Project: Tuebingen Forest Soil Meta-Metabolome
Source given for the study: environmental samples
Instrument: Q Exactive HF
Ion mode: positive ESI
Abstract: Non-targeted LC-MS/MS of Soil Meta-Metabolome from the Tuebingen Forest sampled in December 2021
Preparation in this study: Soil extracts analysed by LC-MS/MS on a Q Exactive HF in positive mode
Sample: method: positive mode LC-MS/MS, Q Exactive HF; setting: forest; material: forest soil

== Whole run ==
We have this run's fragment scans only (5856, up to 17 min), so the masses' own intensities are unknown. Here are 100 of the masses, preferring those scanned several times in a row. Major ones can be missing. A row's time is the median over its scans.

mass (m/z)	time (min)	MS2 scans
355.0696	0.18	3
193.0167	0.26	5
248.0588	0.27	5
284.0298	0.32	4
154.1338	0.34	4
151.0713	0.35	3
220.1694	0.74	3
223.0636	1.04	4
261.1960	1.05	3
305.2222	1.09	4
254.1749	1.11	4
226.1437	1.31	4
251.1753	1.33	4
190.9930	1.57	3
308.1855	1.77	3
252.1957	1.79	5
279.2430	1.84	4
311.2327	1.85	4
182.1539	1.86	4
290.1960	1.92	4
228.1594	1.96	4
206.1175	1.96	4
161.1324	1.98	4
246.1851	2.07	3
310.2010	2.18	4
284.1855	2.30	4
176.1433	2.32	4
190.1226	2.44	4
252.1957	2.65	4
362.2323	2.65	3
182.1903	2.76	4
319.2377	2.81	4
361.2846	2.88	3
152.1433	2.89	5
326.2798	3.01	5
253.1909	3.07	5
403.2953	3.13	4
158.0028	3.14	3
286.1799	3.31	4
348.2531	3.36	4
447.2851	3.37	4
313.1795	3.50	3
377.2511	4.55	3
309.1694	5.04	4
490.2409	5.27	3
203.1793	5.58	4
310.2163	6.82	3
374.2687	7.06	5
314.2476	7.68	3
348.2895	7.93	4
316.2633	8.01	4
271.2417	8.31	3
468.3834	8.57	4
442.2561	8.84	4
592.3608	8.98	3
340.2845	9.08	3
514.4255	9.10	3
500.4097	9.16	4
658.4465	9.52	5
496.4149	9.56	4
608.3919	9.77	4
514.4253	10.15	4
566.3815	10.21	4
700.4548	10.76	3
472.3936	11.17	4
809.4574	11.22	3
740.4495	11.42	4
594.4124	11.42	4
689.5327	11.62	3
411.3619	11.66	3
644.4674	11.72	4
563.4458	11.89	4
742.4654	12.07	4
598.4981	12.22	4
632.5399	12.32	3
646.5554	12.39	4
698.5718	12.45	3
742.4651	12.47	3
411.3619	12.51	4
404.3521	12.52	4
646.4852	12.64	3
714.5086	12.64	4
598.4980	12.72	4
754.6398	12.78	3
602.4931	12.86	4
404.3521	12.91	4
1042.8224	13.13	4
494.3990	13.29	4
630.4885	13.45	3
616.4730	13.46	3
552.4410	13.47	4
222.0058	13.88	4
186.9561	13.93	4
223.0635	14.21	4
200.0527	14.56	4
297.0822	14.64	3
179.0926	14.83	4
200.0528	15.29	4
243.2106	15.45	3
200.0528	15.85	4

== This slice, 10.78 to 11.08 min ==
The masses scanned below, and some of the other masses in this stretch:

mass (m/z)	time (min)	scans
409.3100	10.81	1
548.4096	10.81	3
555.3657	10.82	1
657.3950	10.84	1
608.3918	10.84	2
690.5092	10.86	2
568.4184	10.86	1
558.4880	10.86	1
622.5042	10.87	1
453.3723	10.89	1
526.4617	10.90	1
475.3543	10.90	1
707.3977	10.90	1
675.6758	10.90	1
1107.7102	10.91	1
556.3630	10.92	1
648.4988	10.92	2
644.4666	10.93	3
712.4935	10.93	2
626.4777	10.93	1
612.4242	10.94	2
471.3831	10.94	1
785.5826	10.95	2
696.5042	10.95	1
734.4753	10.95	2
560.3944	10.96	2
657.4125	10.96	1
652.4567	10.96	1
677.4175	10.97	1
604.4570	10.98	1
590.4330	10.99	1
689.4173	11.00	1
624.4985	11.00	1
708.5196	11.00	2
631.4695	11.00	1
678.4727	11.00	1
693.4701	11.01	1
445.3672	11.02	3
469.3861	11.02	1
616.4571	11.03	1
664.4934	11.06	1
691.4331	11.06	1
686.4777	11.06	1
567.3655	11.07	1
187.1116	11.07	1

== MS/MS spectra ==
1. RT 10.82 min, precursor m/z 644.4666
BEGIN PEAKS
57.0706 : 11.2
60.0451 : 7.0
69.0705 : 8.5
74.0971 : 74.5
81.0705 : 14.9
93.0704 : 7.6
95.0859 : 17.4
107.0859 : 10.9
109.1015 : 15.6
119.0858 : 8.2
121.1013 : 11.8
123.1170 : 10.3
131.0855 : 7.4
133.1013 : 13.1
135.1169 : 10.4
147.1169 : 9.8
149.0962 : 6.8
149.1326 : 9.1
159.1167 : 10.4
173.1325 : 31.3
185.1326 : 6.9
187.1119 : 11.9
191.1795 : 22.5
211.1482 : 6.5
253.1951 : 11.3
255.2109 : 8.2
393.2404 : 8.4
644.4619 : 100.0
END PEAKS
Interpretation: Small ions: 149.0962 C10H13O+, 119.0858 C9H11+, 109.1015 C8H13+, 107.0859 C8H11+, 95.0859 C7H11+, 93.0704 C7H9+.

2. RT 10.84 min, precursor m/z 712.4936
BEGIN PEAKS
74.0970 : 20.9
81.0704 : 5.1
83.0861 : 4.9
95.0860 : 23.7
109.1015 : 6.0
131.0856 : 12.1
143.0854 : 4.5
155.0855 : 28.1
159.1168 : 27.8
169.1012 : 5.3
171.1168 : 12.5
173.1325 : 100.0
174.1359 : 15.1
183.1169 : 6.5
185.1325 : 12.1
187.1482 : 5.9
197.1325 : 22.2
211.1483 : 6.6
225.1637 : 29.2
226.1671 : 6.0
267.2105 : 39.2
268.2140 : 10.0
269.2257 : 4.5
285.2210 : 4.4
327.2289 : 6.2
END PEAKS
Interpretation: Small ions: 169.1012 C13H13+, 155.0855 C12H11+, 109.1015 C8H13+, 95.0860 C7H11+, 81.0704 C6H9+. Ranked ion formulas (unconfirmed): C46H66NO5+, score 0.39.

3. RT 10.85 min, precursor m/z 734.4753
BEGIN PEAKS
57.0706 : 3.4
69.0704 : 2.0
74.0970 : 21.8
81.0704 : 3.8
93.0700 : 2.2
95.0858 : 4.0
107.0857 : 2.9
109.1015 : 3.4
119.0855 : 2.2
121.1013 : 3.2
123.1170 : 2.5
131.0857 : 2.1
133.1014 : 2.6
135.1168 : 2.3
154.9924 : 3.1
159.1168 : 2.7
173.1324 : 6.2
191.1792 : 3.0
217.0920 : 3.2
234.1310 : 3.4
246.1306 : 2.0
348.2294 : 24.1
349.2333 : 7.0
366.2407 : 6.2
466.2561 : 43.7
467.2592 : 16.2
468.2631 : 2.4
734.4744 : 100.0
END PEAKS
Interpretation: Small ions: 119.0855 C9H11+, 109.1015 C8H13+, 107.0857 C8H11+, 95.0858 C7H11+, 81.0704 C6H9+.

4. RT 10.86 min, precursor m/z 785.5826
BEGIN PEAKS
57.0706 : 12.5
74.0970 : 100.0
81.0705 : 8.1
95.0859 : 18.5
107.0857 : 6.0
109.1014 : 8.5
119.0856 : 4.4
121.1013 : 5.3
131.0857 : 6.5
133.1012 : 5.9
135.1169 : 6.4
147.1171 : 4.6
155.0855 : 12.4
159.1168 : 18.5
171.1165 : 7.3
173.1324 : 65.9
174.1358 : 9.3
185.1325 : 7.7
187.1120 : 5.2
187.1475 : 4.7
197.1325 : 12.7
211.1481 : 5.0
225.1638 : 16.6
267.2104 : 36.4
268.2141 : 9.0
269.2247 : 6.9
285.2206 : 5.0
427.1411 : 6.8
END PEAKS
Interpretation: Small ions: 155.0855 C12H11+, 109.1014 C8H13+, 107.0857 C8H11+, 95.0859 C7H11+.

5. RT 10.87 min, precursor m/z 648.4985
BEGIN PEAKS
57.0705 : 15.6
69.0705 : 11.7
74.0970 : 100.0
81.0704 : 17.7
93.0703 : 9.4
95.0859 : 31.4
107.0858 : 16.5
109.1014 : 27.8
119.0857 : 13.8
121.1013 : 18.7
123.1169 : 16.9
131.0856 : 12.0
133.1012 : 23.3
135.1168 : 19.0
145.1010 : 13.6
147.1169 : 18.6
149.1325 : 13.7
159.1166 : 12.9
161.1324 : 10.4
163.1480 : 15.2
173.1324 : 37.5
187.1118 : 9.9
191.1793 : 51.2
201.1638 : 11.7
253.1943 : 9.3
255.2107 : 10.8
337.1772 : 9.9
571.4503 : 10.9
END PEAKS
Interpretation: Composition C42H66NO4+; not identified further. Estimated probability 0.94.
Peak formulas, by exact mass:
57.0705 C4H9+
69.0705 C5H9+
81.0704 C6H9+
93.0703 C7H9+
95.0859 C7H11+
107.0858 C8H11+
109.1014 C8H13+
119.0857 C9H11+
163.1480 C12H19+
187.1118 C13H15O+
191.1793 C14H23+
201.1638 C15H21+
255.2107 C19H27+
571.4503 C40H59O2+ (loss of C2H7NO2)

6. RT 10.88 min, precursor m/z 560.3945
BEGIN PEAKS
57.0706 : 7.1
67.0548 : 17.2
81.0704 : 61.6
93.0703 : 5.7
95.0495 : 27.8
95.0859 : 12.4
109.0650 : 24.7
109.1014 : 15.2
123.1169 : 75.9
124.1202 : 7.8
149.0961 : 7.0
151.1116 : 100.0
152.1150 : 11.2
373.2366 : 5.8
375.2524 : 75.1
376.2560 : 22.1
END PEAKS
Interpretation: Lipid: TG 30:6 (C33H50O6, [M+NH4]+). Only the total of carbons and double bonds is known.
Peak formulas, by exact mass:
57.0706 C4H9+
67.0548 C5H7+
81.0704 C6H9+
93.0703 C7H9+
95.0495 C6H7O+
95.0859 C7H11+
109.0650 C7H9O+
109.1014 C8H13+
149.0961 C10H13O+
151.1116 C10H15O+
373.2366 C23H33O4+ (loss of C10H21NO2)
375.2524 C23H35O4+ (loss of C10H19NO2)

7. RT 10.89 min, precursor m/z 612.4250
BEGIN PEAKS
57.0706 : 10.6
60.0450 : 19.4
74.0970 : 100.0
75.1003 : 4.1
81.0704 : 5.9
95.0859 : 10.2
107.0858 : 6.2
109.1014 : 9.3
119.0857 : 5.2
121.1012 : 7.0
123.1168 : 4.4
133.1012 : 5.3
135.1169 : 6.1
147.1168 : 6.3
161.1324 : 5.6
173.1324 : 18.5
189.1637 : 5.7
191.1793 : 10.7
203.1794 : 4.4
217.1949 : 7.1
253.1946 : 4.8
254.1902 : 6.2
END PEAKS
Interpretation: Tentative composition C35H59NNaO6+. This ion alone may not settle the call. Estimated probability 0.56.
Peak formulas, by exact mass:
57.0706 C4H9+
60.0450 C2H6NO+
74.0970 C4H12N+
81.0704 C6H9+
95.0859 C7H11+
107.0858 C8H11+
109.1014 C8H13+
119.0857 C9H11+
189.1637 C14H21+
191.1793 C14H23+
203.1794 C15H23+
217.1949 C16H25+
253.1946 C19H25+
254.1902 C18H24N+

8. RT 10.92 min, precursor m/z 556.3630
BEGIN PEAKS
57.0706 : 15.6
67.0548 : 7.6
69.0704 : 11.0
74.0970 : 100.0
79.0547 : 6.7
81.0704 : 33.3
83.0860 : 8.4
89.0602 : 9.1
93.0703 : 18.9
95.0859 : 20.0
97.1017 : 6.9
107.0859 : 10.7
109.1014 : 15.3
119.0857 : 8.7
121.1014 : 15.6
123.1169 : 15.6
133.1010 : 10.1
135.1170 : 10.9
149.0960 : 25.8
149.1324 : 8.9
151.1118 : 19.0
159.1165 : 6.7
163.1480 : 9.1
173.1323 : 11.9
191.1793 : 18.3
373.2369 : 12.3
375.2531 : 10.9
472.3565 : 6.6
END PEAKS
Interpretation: Tentative composition C33H50NO6+. Estimated probability 0.58.
Peak formulas, by exact mass:
57.0706 C4H9+
67.0548 C5H7+
69.0704 C5H9+
74.0970 C4H12N+
79.0547 C6H7+
81.0704 C6H9+
83.0860 C6H11+
93.0703 C7H9+
95.0859 C7H11+
97.1017 C7H13+
107.0859 C8H11+
109.1014 C8H13+
119.0857 C9H11+
149.0960 C10H13O+
151.1118 C10H15O+
163.1480 C12H19+
191.1793 C14H23+
373.2369 C23H33O4+ (loss of C10H17NO2)
375.2531 C23H35O4+ (loss of C10H15NO2)

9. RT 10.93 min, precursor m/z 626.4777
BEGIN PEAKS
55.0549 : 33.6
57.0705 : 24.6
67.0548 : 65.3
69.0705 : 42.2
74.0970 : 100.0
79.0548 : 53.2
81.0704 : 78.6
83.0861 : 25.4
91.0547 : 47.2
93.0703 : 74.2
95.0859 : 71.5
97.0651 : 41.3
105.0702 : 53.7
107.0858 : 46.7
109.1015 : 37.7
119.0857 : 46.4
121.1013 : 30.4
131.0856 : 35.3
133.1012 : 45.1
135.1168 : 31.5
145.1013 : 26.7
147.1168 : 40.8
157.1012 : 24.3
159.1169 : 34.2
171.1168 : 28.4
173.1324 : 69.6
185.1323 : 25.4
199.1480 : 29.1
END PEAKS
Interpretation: Composition C39H64NO5+; not identified further. Estimated probability 0.99.
Peak formulas, by exact mass:
55.0549 C4H7+
57.0705 C4H9+
67.0548 C5H7+
69.0705 C5H9+
79.0548 C6H7+
81.0704 C6H9+
83.0861 C6H11+
91.0547 C7H7+
93.0703 C7H9+
95.0859 C7H11+
97.0651 C6H9O+
105.0702 C8H9+
107.0858 C8H11+
109.1015 C8H13+
119.0857 C9H11+
199.1480 C15H19+

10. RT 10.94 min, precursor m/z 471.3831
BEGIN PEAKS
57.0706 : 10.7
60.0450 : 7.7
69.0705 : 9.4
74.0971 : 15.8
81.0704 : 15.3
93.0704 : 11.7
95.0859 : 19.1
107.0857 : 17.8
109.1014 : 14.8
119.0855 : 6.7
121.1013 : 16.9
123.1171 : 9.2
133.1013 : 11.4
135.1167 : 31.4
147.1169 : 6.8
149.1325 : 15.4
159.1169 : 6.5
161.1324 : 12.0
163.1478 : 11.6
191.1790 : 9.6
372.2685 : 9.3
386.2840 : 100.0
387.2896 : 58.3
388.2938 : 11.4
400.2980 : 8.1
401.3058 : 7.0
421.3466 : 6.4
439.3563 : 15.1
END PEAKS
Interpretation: Ion C31H51O3+, likely [M+H]+ of C31H50O3; structure open. Estimated probability 0.84.
Peak formulas, by exact mass:
57.0706 C4H9+
69.0705 C5H9+
81.0704 C6H9+
93.0704 C7H9+
95.0859 C7H11+
107.0857 C8H11+
109.1014 C8H13+
119.0855 C9H11+
163.1478 C12H19+
191.1790 C14H23+
387.2896 C25H39O3+ (loss of C6H12)
401.3058 C26H41O3+ (loss of C5H10)
421.3466 C30H45O+
439.3563 C30H47O2+ (loss of CH4O)

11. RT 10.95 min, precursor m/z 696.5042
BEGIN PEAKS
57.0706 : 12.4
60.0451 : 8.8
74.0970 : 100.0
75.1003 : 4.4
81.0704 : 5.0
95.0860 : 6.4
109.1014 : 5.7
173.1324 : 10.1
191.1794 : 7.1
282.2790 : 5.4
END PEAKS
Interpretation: Small ions: 109.1014 C8H13+, 95.0860 C7H11+, 74.0970 C4H12N+.

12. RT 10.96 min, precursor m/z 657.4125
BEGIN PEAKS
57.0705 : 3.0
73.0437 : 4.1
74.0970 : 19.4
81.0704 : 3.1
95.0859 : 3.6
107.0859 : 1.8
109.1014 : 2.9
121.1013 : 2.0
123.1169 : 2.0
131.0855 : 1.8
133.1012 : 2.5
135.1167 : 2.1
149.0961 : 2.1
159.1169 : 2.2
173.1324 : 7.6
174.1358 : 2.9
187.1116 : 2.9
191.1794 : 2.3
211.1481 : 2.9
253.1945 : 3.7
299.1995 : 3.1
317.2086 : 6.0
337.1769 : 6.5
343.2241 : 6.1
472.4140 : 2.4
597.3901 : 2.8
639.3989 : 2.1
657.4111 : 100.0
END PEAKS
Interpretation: Small ions: 149.0961 C10H13O+, 109.1014 C8H13+, 107.0859 C8H11+, 95.0859 C7H11+, 81.0704 C6H9+, 74.0970 C4H12N+.

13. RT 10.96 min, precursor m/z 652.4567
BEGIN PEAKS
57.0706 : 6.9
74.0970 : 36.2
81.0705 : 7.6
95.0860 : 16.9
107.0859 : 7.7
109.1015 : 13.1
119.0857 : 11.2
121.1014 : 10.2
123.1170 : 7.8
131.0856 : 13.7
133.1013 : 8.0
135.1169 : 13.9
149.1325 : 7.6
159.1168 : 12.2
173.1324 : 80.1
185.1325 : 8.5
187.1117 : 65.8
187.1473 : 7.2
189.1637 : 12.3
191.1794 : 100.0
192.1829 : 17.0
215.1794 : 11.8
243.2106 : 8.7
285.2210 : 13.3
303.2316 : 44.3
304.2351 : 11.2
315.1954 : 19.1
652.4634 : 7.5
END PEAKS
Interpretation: Tentative composition C40H62NO6+. Estimated probability 0.59.
Peak formulas, by exact mass:
57.0706 C4H9+
74.0970 C4H12N+
81.0705 C6H9+
95.0860 C7H11+
107.0859 C8H11+
109.1015 C8H13+
119.0857 C9H11+
187.1117 C13H15O+
187.1473 C14H19+
189.1637 C14H21+
191.1794 C14H23+
215.1794 C16H23+
243.2106 C18H27+
285.2210 C20H29O+
303.2316 C20H31O2+
315.1954 C20H27O3+
652.4634 C40H62NO6+ (precursor)

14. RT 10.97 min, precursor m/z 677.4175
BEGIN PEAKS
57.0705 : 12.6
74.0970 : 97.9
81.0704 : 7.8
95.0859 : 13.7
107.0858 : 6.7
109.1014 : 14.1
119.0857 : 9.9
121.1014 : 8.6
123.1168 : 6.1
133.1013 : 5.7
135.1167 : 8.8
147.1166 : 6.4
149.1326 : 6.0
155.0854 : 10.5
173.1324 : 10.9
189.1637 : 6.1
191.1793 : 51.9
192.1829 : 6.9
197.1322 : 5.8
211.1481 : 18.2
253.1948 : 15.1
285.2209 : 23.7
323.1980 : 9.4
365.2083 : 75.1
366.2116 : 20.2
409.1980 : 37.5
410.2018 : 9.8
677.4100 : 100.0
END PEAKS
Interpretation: Small ions: 155.0854 C12H11+, 119.0857 C9H11+, 109.1014 C8H13+, 107.0858 C8H11+, 95.0859 C7H11+, 74.0970 C4H12N+.

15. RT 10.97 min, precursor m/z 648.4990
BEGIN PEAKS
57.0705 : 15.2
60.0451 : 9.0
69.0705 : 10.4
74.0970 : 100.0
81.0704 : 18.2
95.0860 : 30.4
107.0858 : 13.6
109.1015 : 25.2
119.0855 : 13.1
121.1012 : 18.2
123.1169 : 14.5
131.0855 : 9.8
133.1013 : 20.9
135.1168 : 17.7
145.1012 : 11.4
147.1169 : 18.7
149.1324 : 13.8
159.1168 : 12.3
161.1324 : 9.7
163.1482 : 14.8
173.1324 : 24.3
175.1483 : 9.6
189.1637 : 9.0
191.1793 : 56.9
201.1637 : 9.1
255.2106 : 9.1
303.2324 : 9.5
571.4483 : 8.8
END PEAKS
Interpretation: Composition C42H66NO4+; not identified further. Estimated probability 0.94.
Peak formulas, by exact mass:
57.0705 C4H9+
69.0705 C5H9+
81.0704 C6H9+
95.0860 C7H11+
107.0858 C8H11+
109.1015 C8H13+
119.0855 C9H11+
163.1482 C12H19+
175.1483 C13H19+
189.1637 C14H21+
191.1793 C14H23+
201.1637 C15H21+
255.2106 C19H27+
303.2324 C20H31O2+

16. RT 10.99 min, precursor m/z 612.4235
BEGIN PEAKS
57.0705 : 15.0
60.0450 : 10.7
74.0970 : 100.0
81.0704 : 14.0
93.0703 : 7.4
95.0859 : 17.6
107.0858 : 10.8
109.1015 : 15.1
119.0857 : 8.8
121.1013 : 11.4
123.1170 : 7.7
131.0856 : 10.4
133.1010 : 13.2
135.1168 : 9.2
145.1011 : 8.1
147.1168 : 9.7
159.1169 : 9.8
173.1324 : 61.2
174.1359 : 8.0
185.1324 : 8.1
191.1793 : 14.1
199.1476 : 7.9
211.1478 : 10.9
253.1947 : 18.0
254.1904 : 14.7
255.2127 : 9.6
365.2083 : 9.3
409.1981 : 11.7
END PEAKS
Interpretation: Small ions: 119.0857 C9H11+, 109.1015 C8H13+, 107.0858 C8H11+, 95.0859 C7H11+, 93.0703 C7H9+, 81.0704 C6H9+.

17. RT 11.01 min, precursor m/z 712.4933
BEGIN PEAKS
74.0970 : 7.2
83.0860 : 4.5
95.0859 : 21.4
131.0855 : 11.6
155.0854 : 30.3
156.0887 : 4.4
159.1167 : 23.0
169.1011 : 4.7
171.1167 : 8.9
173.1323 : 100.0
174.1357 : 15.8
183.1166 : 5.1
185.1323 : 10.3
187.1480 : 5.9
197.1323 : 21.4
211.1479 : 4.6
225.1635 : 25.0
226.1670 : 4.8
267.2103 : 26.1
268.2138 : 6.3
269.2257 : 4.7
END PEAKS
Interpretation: Ranked ion formulas (unconfirmed): C46H66NO5+, score 0.61. Under C46H66NO5+: peaks explained: 269.2257 C20H29+, 267.2103 C20H27+, 225.1635 C17H21+, 211.1479 C16H19+, 197.1323 C15H17+, 187.1480 C14H19+, 183.1166 C14H15+, 169.1011 C13H13+, 155.0854 C12H11+, 95.0859 C7H11+, 83.0860 C6H11+, 74.0970 C4H12N+.

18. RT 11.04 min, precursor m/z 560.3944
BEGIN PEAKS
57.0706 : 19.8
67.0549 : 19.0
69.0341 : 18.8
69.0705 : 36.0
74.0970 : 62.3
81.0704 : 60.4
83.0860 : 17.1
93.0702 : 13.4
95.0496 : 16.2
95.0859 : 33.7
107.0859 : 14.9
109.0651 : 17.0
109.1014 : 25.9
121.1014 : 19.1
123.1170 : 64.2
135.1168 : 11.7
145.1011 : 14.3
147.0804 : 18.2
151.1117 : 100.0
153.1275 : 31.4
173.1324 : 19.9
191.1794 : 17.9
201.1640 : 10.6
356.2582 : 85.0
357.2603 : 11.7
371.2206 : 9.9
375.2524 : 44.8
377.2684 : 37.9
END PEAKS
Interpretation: Tentative composition C33H54NO6+. Estimated probability 0.88.
Peak formulas, by exact mass:
57.0706 C4H9+
67.0549 C5H7+
69.0341 C4H5O+
69.0705 C5H9+
81.0704 C6H9+
83.0860 C6H11+
93.0702 C7H9+
95.0496 C6H7O+
95.0859 C7H11+
107.0859 C8H11+
109.0651 C7H9O+
109.1014 C8H13+
147.0804 C10H11O+
151.1117 C10H15O+
153.1275 C10H17O+
191.1794 C14H23+
201.1640 C15H21+
356.2582 C23H34NO2+
375.2524 C23H35O4+ (loss of C10H19NO2)
377.2684 C23H37O4+ (loss of C10H17NO2)

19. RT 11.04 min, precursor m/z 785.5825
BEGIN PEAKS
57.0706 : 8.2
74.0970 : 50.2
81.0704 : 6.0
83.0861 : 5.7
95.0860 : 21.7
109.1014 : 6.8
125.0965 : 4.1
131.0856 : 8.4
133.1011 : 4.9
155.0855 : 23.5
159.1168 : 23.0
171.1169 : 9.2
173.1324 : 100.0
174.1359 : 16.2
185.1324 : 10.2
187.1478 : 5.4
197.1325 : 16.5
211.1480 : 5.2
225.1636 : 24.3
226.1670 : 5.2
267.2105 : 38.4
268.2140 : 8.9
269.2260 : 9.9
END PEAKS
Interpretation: Small ions: 155.0855 C12H11+, 109.1014 C8H13+, 95.0860 C7H11+, 83.0861 C6H11+, 81.0704 C6H9+.

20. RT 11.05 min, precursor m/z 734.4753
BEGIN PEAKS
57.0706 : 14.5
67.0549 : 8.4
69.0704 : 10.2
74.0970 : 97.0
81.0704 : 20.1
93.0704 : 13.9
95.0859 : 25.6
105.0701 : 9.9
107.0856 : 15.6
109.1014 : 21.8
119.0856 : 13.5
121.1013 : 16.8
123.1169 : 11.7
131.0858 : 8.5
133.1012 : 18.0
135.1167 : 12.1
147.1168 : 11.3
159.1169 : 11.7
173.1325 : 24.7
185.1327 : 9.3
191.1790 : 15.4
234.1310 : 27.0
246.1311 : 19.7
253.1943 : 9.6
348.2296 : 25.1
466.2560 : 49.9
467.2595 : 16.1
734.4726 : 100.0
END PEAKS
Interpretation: Small ions: 119.0856 C9H11+, 109.1014 C8H13+, 107.0856 C8H11+, 105.0701 C8H9+, 95.0859 C7H11+, 93.0704 C7H9+, 81.0704 C6H9+, 69.0704 C5H9+.

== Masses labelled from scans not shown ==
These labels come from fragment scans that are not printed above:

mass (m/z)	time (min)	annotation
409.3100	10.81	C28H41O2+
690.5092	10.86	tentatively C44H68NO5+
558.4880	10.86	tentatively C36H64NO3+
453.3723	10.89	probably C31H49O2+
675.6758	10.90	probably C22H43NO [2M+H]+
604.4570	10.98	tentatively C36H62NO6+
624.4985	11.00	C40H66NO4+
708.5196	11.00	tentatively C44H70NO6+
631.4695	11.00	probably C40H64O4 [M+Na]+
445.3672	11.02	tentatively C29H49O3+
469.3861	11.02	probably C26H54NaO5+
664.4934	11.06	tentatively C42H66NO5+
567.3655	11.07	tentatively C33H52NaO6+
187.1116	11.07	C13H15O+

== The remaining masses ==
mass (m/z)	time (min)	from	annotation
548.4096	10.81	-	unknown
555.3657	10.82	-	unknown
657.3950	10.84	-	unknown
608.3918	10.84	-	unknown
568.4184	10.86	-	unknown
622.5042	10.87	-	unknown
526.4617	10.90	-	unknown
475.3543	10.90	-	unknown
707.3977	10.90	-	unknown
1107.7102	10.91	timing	probably [2M+Na]+ of the molecule that gives 560.3944 (TG 30:6)
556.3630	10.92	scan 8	tentatively C33H50NO6+
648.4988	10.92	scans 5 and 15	C42H66NO4+
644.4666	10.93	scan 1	unknown
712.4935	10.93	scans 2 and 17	unknown
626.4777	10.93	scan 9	C39H64NO5+
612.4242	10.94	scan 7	tentatively C35H59NNaO6+
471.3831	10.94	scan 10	probably C31H50O3 [M+H]+
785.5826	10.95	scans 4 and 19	unknown
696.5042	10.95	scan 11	unknown
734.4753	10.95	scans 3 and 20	unknown
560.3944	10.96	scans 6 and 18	TG 30:6, C33H50O6 [M+NH4]+
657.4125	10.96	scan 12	unknown
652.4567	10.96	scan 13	tentatively C40H62NO6+
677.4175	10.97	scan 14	unknown
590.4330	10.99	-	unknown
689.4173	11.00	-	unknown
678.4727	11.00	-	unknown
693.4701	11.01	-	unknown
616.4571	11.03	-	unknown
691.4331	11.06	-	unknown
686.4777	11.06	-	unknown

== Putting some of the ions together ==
- At 10.96 min, 2 masses probably come from one molecule, TG 30:6 (C33H50O6): 560.3944 [M+NH4]+ and 1107.7102 [2M+Na]+.